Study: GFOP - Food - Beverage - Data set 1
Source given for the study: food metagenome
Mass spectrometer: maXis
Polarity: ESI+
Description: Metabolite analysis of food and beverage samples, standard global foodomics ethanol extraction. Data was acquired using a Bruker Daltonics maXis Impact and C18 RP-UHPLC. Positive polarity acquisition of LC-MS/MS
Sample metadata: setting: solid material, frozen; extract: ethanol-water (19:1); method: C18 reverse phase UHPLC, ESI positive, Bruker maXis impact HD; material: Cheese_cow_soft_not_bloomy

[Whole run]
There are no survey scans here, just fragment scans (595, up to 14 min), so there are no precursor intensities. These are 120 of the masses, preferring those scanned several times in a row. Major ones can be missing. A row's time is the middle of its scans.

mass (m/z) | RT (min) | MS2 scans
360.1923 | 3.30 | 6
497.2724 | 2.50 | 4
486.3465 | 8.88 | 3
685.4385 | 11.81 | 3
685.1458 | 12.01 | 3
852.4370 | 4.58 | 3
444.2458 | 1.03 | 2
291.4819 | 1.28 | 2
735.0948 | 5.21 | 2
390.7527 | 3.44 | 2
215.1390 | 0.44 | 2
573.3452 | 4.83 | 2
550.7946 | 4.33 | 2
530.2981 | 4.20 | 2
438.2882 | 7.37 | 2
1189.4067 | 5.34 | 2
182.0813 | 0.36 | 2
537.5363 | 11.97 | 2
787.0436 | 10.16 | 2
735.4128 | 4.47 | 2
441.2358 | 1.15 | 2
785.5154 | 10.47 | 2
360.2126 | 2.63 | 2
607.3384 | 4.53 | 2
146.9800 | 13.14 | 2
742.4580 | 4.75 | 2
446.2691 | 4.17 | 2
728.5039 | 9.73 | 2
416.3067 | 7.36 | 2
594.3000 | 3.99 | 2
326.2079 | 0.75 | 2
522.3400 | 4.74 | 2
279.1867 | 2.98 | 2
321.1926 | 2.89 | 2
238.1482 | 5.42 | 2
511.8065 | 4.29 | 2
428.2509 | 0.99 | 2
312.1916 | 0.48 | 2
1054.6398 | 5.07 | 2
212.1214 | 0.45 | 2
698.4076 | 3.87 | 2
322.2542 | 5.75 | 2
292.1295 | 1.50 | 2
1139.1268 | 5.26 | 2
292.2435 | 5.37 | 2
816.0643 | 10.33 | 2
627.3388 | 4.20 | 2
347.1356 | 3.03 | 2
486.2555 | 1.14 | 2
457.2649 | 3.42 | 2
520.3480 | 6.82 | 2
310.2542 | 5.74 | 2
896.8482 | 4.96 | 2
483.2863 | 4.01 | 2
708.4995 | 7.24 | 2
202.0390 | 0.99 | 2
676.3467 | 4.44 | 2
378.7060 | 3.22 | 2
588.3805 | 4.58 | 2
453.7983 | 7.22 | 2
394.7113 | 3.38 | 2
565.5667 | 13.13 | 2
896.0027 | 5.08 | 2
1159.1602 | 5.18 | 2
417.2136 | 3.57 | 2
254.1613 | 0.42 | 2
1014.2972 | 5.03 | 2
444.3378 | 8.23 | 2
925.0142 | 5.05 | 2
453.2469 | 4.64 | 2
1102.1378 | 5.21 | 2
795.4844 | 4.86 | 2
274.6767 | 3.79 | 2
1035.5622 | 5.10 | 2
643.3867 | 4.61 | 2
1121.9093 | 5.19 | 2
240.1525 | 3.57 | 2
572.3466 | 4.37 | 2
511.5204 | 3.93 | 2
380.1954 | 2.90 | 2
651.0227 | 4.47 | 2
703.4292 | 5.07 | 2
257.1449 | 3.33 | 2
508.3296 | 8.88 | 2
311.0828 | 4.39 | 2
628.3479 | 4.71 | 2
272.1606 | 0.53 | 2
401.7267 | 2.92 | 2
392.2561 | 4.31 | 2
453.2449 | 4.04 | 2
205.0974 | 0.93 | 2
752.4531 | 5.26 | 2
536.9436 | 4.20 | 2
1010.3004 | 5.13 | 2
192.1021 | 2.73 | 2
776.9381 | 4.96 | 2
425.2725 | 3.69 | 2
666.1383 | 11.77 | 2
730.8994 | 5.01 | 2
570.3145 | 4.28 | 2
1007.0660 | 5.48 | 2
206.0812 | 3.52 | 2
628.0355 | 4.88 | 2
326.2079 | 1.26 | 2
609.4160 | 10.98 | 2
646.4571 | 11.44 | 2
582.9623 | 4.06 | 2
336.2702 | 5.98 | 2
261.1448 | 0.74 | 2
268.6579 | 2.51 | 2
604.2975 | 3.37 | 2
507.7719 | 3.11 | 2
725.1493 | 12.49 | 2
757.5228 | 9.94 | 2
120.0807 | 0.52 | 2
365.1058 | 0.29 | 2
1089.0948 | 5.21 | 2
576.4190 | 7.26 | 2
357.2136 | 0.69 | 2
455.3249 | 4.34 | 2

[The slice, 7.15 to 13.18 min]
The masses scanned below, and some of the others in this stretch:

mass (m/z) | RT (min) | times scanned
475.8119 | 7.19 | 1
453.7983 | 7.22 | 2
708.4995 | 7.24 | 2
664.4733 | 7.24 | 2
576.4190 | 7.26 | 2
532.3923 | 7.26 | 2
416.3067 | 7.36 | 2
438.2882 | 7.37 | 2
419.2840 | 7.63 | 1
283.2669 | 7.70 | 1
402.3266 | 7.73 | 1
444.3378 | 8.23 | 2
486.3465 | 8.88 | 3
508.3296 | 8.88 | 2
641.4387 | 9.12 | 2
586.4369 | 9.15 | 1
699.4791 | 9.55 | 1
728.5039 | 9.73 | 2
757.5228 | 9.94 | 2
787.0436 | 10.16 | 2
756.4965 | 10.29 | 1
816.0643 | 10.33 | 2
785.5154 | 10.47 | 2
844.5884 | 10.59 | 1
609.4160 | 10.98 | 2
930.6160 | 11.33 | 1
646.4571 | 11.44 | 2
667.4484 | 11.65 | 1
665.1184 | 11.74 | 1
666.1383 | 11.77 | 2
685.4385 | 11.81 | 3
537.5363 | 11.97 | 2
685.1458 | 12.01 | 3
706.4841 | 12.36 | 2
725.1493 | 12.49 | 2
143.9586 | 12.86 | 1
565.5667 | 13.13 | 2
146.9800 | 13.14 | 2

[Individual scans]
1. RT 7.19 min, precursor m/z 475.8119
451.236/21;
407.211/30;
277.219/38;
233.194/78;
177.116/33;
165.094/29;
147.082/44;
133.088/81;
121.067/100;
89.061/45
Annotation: No formula scored well. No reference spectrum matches.

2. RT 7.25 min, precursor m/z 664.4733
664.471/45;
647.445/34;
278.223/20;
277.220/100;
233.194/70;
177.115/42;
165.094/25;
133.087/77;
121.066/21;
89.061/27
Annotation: Neutral losses: NH3 to 647.445. No formula scored well. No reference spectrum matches.

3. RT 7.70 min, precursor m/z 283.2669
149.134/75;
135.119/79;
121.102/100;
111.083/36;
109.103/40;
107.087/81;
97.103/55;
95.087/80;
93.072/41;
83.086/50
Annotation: No formula scored well. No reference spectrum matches.

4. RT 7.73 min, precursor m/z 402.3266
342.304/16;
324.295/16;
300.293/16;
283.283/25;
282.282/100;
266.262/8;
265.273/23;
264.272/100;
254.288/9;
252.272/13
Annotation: Neutral losses: C2H4O2 to 342.304. No formula scored well. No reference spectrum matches.

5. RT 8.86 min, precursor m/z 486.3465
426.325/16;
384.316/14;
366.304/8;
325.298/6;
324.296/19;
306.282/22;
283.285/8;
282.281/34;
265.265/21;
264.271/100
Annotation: Neutral losses: C2H4O2 to 426.325, C6H12O6 to 306.282. No formula scored well. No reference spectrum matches.

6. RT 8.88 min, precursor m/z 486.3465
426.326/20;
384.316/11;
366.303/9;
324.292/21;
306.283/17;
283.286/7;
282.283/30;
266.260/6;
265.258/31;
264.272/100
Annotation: Neutral losses: C2H4O2 to 426.326, C6H10O5 to 324.292, C6H12O6 to 306.283. No formula scored well. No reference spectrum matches.

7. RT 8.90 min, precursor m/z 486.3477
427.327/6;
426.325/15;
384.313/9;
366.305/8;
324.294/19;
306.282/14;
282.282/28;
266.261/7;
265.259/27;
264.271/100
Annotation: Neutral losses: C2H4O2 to 426.325, C6H10O5 to 324.294. No formula scored well. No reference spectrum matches.

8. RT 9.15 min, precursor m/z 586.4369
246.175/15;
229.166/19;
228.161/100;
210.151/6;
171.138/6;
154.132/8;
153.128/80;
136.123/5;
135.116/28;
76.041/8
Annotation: Low-mass fragments fit 171.138 C10H19O2+, 135.116 C10H15+. No formula scored well. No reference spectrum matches.

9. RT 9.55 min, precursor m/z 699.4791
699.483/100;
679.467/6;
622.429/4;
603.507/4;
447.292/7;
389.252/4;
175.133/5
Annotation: Best ion formula, uncertain: C39H70O8P+. The selected precursor is its M+2 isotope peak.

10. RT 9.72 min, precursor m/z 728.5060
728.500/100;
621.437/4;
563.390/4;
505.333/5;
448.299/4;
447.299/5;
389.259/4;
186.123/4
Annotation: Tentatively the lipid PC 32:4 (C40H72NO8P, [M+H]+). The selected precursor is its M+2 isotope peak. (p = 0.57)

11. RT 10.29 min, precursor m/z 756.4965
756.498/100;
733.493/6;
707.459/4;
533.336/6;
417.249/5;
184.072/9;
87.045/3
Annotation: Best ion formula, uncertain: C44H71NO7P+. This scan alone may not settle the call.

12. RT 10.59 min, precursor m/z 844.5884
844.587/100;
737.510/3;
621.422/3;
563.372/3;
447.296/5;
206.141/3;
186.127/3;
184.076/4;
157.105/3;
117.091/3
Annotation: Best ion formula, uncertain: C49H83NO8P+. This scan alone may not settle the call. (p = 0.59).
Peaks: 844.587 precursor; 737.510 C42H74O8P+ (C7H9N lost); 184.076 C12H10NO+; 117.091 C6H13O2+

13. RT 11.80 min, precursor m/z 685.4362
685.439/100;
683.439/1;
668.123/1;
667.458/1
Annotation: Composition C42H63NaO4P+; not identified further. Another ion of the same compound would help confirm this.

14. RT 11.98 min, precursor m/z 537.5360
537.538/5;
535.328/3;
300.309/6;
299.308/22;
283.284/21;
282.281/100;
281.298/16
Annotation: Best ion formula, uncertain: C34H69N2O2+. This scan alone may not settle the call.

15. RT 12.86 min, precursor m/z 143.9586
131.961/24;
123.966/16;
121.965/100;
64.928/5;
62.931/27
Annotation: Likely inorganic or metal-containing ion. (p = 0.80)

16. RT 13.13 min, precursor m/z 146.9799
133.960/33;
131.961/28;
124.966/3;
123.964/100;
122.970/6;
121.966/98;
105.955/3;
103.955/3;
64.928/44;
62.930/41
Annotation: Likely inorganic or metal-containing ion. (p = 0.80)

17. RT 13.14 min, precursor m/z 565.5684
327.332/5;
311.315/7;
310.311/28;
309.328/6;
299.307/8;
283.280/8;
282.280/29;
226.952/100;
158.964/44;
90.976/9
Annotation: Best ion formula, uncertain: C36H73N2O2+. This scan alone may not settle the call. Much of the strong signal is not assigned to this ion.

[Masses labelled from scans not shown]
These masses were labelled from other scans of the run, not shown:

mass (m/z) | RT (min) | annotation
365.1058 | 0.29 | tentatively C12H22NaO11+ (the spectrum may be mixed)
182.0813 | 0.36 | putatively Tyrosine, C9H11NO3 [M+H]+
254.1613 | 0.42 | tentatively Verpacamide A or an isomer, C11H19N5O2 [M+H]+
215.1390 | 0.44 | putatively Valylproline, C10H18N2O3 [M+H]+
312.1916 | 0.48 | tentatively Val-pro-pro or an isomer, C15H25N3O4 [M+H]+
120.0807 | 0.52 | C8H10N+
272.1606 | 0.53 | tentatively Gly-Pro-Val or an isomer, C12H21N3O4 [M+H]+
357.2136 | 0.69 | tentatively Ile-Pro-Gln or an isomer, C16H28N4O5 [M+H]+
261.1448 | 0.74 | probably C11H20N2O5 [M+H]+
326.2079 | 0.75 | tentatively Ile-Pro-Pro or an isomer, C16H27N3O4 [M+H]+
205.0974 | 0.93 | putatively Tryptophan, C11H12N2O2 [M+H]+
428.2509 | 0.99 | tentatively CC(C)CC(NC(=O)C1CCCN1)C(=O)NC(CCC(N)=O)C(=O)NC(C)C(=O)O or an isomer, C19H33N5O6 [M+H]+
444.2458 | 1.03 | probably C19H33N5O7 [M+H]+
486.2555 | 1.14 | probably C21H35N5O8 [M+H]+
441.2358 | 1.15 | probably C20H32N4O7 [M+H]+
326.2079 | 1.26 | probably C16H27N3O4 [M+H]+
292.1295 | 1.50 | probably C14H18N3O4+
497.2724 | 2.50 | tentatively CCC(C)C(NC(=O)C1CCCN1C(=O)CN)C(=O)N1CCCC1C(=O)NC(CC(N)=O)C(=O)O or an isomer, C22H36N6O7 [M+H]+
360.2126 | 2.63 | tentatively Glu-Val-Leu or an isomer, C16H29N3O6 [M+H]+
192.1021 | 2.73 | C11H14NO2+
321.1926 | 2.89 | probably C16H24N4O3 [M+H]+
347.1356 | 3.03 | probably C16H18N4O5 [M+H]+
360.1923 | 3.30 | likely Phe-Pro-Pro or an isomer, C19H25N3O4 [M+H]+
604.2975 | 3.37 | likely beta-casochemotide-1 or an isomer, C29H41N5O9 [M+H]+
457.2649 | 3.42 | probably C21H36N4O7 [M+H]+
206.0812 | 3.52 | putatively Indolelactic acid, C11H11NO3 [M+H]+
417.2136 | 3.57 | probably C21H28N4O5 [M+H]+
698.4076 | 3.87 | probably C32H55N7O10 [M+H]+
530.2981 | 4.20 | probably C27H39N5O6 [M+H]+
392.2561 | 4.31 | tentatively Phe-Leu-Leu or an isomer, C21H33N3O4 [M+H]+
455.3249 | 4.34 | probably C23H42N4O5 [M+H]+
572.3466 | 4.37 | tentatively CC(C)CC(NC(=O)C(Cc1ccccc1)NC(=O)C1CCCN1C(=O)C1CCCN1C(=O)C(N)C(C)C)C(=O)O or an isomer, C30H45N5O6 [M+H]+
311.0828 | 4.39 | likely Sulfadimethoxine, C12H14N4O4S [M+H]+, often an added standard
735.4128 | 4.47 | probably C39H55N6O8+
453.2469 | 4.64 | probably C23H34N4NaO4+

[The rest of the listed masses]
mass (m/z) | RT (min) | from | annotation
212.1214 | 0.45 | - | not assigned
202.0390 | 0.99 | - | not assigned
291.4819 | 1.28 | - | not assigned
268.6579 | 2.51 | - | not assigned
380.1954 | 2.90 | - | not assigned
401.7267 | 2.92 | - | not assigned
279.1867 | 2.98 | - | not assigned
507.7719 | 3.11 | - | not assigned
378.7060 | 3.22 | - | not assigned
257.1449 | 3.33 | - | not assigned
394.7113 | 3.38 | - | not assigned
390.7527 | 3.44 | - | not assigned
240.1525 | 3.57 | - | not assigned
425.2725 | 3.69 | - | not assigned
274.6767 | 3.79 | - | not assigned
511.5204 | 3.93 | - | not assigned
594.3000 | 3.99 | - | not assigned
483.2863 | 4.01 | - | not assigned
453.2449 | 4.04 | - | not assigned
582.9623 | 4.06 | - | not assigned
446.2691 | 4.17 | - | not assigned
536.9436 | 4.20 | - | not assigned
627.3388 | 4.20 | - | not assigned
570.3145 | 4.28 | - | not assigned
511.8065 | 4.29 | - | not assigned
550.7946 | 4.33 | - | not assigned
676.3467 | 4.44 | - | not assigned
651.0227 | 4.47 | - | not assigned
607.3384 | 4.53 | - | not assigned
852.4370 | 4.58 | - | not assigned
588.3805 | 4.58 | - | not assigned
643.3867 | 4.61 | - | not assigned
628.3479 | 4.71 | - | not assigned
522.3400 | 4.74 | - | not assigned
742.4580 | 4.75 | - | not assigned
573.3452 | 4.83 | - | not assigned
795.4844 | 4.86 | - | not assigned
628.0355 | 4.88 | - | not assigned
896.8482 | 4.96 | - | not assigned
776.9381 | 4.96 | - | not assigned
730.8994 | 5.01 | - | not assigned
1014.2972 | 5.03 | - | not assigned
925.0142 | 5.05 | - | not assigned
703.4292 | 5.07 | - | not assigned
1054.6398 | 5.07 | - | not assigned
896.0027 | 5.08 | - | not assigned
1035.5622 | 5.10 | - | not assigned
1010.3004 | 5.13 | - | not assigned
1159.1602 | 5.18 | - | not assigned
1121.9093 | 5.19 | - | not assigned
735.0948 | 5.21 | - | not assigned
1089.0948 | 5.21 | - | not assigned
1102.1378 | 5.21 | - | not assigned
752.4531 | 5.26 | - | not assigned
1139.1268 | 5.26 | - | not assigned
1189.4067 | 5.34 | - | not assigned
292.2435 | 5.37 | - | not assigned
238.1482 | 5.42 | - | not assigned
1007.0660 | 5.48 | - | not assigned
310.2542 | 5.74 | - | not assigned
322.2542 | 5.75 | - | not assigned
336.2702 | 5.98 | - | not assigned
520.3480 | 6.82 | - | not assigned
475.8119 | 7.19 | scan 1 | not assigned
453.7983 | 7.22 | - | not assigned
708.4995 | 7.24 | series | likely a PEG-type polymer or detergent, one of a series with steps of C2H4O
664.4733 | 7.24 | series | likely a PEG-type polymer or detergent, one of a series with steps of C2H4O
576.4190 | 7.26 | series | likely a PEG-type polymer or detergent, one of a series with steps of C2H4O
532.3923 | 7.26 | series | likely a PEG-type polymer or detergent, one of a series with steps of C2H4O
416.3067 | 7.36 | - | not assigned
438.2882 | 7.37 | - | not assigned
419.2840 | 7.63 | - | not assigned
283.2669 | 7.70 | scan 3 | not assigned
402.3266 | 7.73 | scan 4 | not assigned
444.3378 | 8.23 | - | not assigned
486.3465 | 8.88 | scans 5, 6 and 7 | not assigned
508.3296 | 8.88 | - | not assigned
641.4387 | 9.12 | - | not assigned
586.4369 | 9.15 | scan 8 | not assigned
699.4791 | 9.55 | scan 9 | perhaps an isotope peak of C39H70O8P+
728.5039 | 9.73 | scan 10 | perhaps an isotope peak of C40H73NO8P+
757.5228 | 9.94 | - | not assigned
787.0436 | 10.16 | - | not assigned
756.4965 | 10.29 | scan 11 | tentatively C44H71NO7P+
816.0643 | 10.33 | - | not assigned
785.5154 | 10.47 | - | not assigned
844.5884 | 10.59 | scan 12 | tentatively C49H83NO8P+
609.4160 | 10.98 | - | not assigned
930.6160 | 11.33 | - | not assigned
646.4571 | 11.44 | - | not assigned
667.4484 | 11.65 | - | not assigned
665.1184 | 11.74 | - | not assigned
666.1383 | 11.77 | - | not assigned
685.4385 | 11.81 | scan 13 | probably C42H63NaO4P+
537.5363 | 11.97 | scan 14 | tentatively C34H69N2O2+
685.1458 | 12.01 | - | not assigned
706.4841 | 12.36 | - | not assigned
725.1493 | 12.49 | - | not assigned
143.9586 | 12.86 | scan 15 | probably an inorganic or metal-containing ion
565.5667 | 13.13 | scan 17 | tentatively C36H73N2O2+ (the spectrum may be mixed)
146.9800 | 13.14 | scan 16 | probably an inorganic or metal-containing ion